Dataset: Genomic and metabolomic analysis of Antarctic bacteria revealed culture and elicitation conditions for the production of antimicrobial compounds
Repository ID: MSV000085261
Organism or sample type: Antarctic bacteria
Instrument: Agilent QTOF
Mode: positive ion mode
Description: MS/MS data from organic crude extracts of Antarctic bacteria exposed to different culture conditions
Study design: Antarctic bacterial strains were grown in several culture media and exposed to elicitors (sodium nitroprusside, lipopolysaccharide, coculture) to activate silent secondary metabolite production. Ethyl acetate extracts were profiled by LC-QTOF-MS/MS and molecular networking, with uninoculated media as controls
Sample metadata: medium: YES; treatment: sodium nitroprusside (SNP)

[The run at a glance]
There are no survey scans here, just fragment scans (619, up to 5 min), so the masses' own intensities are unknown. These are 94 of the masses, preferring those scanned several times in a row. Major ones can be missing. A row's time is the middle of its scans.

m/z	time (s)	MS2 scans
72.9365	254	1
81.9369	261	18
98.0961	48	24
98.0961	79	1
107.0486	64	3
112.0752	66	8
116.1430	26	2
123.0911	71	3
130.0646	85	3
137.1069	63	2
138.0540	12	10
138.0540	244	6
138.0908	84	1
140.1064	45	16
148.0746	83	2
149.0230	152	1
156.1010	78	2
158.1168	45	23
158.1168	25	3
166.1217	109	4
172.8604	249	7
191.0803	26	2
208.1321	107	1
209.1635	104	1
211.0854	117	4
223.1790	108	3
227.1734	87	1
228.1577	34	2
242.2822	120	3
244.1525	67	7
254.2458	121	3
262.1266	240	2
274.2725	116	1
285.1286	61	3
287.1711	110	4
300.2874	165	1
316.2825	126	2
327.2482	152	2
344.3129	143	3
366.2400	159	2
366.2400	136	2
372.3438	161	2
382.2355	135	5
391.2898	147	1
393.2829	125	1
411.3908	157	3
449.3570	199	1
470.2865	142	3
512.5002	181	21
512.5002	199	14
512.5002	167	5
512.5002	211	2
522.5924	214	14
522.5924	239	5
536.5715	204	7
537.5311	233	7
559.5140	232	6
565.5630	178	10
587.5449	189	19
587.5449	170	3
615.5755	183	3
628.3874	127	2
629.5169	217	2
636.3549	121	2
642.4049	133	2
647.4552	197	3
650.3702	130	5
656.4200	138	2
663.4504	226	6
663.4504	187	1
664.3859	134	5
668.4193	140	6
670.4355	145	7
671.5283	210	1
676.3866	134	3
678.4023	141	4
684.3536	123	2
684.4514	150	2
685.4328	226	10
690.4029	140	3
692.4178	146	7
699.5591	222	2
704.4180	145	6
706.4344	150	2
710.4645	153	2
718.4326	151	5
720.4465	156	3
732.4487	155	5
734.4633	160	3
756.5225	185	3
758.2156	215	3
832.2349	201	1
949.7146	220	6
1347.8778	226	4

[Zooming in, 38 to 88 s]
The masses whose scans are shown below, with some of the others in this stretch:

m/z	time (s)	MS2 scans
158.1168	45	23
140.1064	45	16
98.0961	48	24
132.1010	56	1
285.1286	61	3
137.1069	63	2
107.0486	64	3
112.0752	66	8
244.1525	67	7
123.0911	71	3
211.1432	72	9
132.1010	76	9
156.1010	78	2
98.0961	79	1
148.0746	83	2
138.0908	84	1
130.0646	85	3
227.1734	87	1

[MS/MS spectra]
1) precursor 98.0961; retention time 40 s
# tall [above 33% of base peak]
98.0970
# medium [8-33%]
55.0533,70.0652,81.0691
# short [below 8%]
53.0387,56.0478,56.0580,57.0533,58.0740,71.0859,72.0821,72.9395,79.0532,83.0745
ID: Composition C6H12N+; not identified further.
Assigned peaks: 98.0970 precursor; 81.0691 C6H9+; 72.0821 C4H10N+; 71.0859 C5H11+; 70.0652 C4H8N+; 56.0478 C3H6N+; 55.0533 C4H7+; 53.0387 C4H5+

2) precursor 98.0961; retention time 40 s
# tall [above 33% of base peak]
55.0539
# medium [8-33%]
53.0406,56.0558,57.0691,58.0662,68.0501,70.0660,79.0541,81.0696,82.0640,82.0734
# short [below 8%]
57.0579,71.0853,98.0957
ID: Composition C6H12N+; not identified further.
Assigned peaks: 98.0957 precursor; 82.0640 C5H8N+; 81.0696 C6H9+; 71.0853 C5H11+; 70.0660 C4H8N+; 68.0501 C4H6N+; 58.0662 C3H8N+; 57.0691 C4H9+; 55.0539 C4H7+

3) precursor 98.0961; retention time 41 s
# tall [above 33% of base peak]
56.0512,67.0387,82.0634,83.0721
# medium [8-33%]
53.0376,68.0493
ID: C6H12N+; most likely C6H11N as [M+H]+. No structure assigned.
Ranked candidates for C6H11N [M+H]+: Diallylamine, C=CCNCC=C: 49%; 4-methylpent-1-en-3-imine, C=CC(=N)C(C)C: 5%; other: 46%
Assigned peaks: 82.0634 C5H8N+; 68.0493 C4H6N+; 53.0376 C4H5+

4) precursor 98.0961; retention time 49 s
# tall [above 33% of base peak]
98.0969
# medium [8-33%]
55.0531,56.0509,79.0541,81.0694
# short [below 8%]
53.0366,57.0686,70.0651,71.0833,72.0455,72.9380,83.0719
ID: C6H12N+; most likely C6H11N as [M+H]+. No structure assigned.
Assigned peaks: 98.0969 precursor; 81.0694 C6H9+; 70.0651 C4H8N+; 57.0686 C4H9+; 56.0509 C3H6N+; 55.0531 C4H7+

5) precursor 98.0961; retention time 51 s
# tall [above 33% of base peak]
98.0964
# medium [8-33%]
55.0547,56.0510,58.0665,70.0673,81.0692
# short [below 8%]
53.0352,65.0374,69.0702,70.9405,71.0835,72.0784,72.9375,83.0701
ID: Composition C6H12N+; not identified further. A better scan would help confirm this.

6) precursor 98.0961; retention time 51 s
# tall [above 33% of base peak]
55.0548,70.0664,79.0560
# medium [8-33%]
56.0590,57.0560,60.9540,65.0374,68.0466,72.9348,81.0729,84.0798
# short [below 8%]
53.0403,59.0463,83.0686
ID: C6H12N+; most likely C6H11N as [M+H]+. No structure assigned.
Ranked candidates for C6H11N [M+H]+: 2,3,4-trimethyl-1,2-dihydroazete, CC1=C(C)C(C)N1: 5%; 5,5-dimethyl-1-pyrroline, CC1(C)CCC=N1: 4%; (2-methylcyclobut-2-en-1-yl)methanamine, CC1=CCC1CN: 3%; other: 88%
Assigned peaks: 84.0798 C5H10N+; 70.0664 C4H8N+; 55.0548 C4H7+

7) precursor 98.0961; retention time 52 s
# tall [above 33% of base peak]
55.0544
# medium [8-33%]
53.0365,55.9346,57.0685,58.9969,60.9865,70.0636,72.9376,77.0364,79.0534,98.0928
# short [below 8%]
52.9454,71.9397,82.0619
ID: C6H12N+; most likely C6H11N as [M+H]+. No structure assigned. A better scan would help confirm this.
Ranked candidates for C6H11N [M+H]+: 1-cyclobutylaziridine, C1CC(N2CC2)C1: 11%; 5,5-dimethyl-1-pyrroline, CC1(C)CCC=N1: 6%; other: 83%
Assigned peaks: 70.0636 C4H8N+; 57.0685 C4H9+; 55.0544 C4H7+

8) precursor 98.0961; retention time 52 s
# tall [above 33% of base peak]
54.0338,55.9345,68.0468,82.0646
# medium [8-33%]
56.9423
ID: C6H12N+; most likely C6H11N as [M+H]+. No structure assigned. Some main peaks are unassigned, so the spectrum may be mixed.

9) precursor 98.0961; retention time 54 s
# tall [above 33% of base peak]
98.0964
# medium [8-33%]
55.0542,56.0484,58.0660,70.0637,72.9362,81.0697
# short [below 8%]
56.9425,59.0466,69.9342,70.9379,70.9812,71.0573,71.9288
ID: Composition C6H12N+; not identified further. A better scan would help confirm this.
Assigned peaks: 98.0964 precursor; 81.0697 C6H9+; 70.0637 C4H8N+; 58.0660 C3H8N+; 56.0484 C3H6N+; 55.0542 C4H7+

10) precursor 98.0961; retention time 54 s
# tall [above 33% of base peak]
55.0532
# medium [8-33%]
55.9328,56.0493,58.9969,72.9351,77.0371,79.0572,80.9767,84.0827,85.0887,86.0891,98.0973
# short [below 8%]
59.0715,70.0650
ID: C6H12N+; most likely C6H11N as [M+H]+. No structure assigned.
Ranked candidates for C6H11N [M+H]+: 1-cyclobutylaziridine, C1CC(N2CC2)C1: 7%; 5,5-dimethyl-1-pyrroline, CC1(C)CCC=N1: 7%; other: 86%
Assigned peaks: 98.0973 precursor; 70.0650 C4H8N+; 56.0493 C3H6N+; 55.0532 C4H7+

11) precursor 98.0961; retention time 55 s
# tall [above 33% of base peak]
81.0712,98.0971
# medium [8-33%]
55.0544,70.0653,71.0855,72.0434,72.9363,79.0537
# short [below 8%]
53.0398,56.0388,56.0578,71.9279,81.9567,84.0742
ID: C6H12N+; most likely C6H11N as [M+H]+. No structure assigned. A better scan would help confirm this.
Assigned peaks: 98.0971 precursor; 81.0712 C6H9+; 71.0855 C5H11+; 70.0653 C4H8N+; 55.0544 C4H7+; 53.0398 C4H5+

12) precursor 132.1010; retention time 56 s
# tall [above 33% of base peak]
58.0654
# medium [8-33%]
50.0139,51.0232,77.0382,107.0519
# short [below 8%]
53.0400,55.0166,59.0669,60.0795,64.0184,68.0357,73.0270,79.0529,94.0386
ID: C6H14NO2+; most likely C6H13NO2 as [M+H]+. No structure assigned.
Ranked candidates for C6H13NO2 [M+H]+: Alanine betaine, CC(C(=O)[O-])[N+](C)(C)C: 10%; other: 90%
Assigned peaks: 79.0529 C6H7+; 58.0654 C3H8N+; 53.0400 C4H5+; 51.0232 C4H3+

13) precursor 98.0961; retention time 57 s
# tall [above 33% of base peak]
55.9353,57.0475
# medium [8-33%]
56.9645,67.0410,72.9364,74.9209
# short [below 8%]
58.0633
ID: Tentative composition C6H12N+. Some main peaks are unassigned, so the spectrum may be mixed.

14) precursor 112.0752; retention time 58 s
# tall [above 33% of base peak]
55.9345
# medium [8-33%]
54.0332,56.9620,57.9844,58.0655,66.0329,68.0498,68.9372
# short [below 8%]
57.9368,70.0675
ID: C6H10NO+; most likely C6H9NO as [M+H]+. No structure assigned. Some main peaks are unassigned, so the spectrum may be mixed.

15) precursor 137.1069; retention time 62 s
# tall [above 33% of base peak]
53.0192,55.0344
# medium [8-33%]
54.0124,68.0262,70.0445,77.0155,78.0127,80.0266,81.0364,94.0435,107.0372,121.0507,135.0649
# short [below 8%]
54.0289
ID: Tentative composition C8H13N2+. A better scan would help confirm this. Some main peaks are unassigned, so the spectrum may be mixed.

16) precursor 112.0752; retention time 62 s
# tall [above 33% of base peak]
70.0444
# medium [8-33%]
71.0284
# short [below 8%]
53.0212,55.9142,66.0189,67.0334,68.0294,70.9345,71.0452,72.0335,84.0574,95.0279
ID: Tentative composition C6H10NO+. A better scan would help confirm this. Some main peaks are unassigned, so the spectrum may be mixed.

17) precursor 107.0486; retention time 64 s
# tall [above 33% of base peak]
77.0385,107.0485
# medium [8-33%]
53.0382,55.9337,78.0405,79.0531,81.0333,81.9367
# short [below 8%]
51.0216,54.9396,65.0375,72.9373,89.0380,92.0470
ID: Composition C7H7O+; not identified further.
Assigned peaks: 107.0485 precursor; 89.0380 C7H5+; 81.0333 C5H5O+; 79.0531 C6H7+; 77.0385 C6H5+; 65.0375 C5H5+; 53.0382 C4H5+; 51.0216 C4H3+

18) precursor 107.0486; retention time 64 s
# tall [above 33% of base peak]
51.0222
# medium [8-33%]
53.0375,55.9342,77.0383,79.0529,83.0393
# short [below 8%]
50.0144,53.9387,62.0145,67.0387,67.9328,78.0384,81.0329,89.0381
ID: Composition C7H7O+; not identified further. A better scan would help confirm this.
Assigned peaks: 89.0381 C7H5+; 81.0329 C5H5O+; 79.0529 C6H7+; 77.0383 C6H5+; 53.0375 C4H5+; 51.0222 C4H3+

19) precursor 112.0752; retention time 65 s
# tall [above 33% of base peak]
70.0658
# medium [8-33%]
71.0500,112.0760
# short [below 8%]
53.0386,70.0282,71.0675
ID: Composition C6H10NO+; not identified further.
Ranked candidates for C6H9NO [M+H]+: Cc1nc(C)c(C)o1: 21%; other: 79%
Assigned peaks: 112.0760 precursor; 71.0500 C4H7O+; 70.0658 C4H8N+; 53.0386 C4H5+

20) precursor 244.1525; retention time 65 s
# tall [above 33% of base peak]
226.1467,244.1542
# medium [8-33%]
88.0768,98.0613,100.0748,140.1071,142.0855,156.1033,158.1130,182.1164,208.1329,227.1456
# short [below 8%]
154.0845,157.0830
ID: Tentative composition C12H22NO4+. A better scan would help confirm this.

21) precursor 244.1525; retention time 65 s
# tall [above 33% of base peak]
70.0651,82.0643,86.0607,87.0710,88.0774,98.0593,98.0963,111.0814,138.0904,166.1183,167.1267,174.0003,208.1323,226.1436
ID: Tentative composition C12H22NO4+.
Assigned peaks: 226.1436 C12H20NO3+; 208.1323 C12H18NO2+; 138.0904 C8H12NO+; 111.0814 C7H11O+; 98.0963 C6H12N+; 98.0593 C5H8NO+; 86.0607 C4H8NO+; 82.0643 C5H8N+; 70.0651 C4H8N+

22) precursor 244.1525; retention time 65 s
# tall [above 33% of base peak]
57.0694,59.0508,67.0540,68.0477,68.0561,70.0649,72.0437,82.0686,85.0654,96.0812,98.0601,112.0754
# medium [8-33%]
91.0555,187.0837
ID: Tentative composition C12H22NO4+.
Assigned peaks: 112.0754 C6H10NO+; 98.0601 C5H8NO+; 96.0812 C6H10N+; 91.0555 C7H7+; 85.0654 C5H9O+; 72.0437 C3H6NO+; 70.0649 C4H8N+; 68.0477 C4H6N+; 67.0540 C5H7+; 57.0694 C4H9+

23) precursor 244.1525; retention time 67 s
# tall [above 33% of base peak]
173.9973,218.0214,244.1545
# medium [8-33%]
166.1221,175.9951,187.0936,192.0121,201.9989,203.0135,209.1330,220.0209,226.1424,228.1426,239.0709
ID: Tentative composition C12H22NO4+. A better scan would help confirm this. Some main peaks are unassigned, so the spectrum may be mixed.

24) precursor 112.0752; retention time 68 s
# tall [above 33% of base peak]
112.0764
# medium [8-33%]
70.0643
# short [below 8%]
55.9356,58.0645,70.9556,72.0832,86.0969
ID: C6H10NO+; most likely C6H9NO as [M+H]+. No structure assigned.
Ranked candidates for C6H9NO [M+H]+: Cc1nc(C)c(C)o1: 32%; other: 68%
Assigned peaks: 112.0764 precursor; 70.0643 C4H8N+; 58.0645 C3H8N+

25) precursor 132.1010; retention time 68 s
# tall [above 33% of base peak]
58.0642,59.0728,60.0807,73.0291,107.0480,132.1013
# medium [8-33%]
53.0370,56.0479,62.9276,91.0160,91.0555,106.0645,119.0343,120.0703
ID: C6H14NO2+; most likely C6H13NO2 as [M+H]+. No structure assigned.
Ranked candidates for C6H13NO2 [M+H]+: Beta-alanine betaine, C[N+](C)(C)CCC(=O)[O-]: 54%; other: 46%
Assigned peaks: 132.1013 precursor; 73.0291 C3H5O2+; 60.0807 C3H10N+; 58.0642 C3H8N+; 56.0479 C3H6N+; 53.0370 C4H5+

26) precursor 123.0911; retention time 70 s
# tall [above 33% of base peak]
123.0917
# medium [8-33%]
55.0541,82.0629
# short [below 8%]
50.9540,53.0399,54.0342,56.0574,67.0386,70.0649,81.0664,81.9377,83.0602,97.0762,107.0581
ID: Composition C7H11N2+; not identified further. Class: Diazines.
Assigned peaks: 123.0917 precursor; 97.0762 C5H9N2+; 83.0602 C4H7N2+; 70.0649 C4H8N+; 55.0541 C4H7+; 54.0342 C3H4N+; 53.0399 C4H5+

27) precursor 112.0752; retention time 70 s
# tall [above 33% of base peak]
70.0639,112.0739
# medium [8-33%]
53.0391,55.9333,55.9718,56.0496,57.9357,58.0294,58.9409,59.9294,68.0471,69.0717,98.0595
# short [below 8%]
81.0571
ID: C6H10NO+; most likely C6H9NO as [M+H]+. No structure assigned.
Ranked candidates for C6H9NO [M+H]+: Cc1nc(C)c(C)o1: 38%; 5-Ethyl-2-methyloxazole, CCc1cnc(C)o1: 8%; 2,4-dimethyl-6H-1,3-oxazine, CC1=CCOC(C)=N1: 4%; other: 50%
Assigned peaks: 112.0739 precursor; 98.0595 C5H8NO+; 70.0639 C4H8N+; 58.0294 C2H4NO+; 56.0496 C3H6N+; 53.0391 C4H5+

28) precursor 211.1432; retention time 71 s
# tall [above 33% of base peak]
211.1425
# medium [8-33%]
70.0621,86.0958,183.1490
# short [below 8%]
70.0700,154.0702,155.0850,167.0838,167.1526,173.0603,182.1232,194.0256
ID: Tentatively Cyclo(proline-leucine), CC(C)CC1NC(=O)C2CCCN2C1=O or a related isomer (C11H18N2O2, [M+H]+). Class: Carboxylic acids and derivatives.
Assigned peaks: 211.1425 precursor; 183.1490 C10H19N2O+; 167.1526 C10H19N2+; 86.0958 C5H12N+

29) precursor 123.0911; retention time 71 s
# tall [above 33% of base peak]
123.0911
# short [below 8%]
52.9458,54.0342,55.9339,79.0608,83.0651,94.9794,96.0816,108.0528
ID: Tentative composition C7H11N2+.

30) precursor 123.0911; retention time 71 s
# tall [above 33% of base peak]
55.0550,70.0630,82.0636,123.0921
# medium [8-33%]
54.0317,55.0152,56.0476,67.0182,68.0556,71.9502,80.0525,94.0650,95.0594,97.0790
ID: Composition C7H11N2+; not identified further.

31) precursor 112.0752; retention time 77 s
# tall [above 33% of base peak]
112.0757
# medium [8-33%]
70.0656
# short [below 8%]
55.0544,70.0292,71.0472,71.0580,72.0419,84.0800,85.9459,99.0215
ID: Composition C6H10NO+; not identified further.
Assigned peaks: 112.0757 precursor; 84.0800 C5H10N+; 70.0656 C4H8N+; 70.0292 C3H4NO+; 55.0544 C4H7+

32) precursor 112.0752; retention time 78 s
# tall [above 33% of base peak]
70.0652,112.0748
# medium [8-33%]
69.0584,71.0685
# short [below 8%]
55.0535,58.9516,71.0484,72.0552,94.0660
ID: Composition C6H10NO+; not identified further.
Assigned peaks: 112.0748 precursor; 94.0660 C6H8N+; 71.0484 C4H7O+; 70.0652 C4H8N+

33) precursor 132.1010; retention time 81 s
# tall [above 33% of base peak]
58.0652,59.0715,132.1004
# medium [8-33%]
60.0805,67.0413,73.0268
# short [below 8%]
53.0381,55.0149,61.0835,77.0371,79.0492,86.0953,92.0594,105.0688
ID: Composition C6H14NO2+; not identified further. Class: Organonitrogen compounds.
Ranked candidates for C6H13NO2 [M+H]+: Beta-alanine betaine, C[N+](C)(C)CCC(=O)[O-]: 44%; other: 56%
Assigned peaks: 132.1004 precursor; 86.0953 C5H12N+; 73.0268 C3H5O2+; 60.0805 C3H10N+; 58.0652 C3H8N+; 53.0381 C4H5+

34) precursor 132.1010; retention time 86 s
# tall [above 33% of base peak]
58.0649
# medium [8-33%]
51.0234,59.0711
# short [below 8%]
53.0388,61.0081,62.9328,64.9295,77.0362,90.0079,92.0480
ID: Composition C6H14NO2+; not identified further. Class: Organonitrogen compounds.
Ranked candidates for C6H13NO2 [M+H]+: Beta-alanine betaine, C[N+](C)(C)CCC(=O)[O-]: 40%; other: 60%
Assigned peaks: 58.0649 C3H8N+; 53.0388 C4H5+; 51.0234 C4H3+

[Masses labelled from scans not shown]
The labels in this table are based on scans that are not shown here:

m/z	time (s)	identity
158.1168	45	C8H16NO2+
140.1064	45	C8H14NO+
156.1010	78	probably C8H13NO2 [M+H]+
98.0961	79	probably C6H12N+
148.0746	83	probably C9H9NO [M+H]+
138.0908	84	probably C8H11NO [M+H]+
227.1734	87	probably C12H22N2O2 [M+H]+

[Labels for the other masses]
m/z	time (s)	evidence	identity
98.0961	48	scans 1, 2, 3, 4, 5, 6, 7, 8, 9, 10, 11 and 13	probably C6H11N [M+H]+
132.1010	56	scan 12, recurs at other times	probably C6H13NO2 [M+H]+ (perhaps background, or a peak's tail)
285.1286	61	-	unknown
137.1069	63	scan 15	tentatively C8H13N2+ (the spectrum may be mixed)
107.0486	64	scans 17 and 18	C7H7O+
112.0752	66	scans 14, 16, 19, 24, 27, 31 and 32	probably C6H9NO [M+H]+ (the spectrum may be mixed)
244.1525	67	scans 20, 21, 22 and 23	tentatively C12H22NO4+
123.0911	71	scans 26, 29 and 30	C7H11N2+
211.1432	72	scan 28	tentatively Cyclo(proline-leucine) or an isomer, C11H18N2O2 [M+H]+
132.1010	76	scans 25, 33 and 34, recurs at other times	probably C6H13NO2 [M+H]+ (perhaps background, or a peak's tail)
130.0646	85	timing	probably [M+H-H2O]+ of the molecule that gives 148.0746 (C9H9NO)

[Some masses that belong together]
- At 83 s, 2 masses probably come from one molecule, C9H9NO: 148.0746 [M+H]+ and 130.0646 [M+H-H2O]+.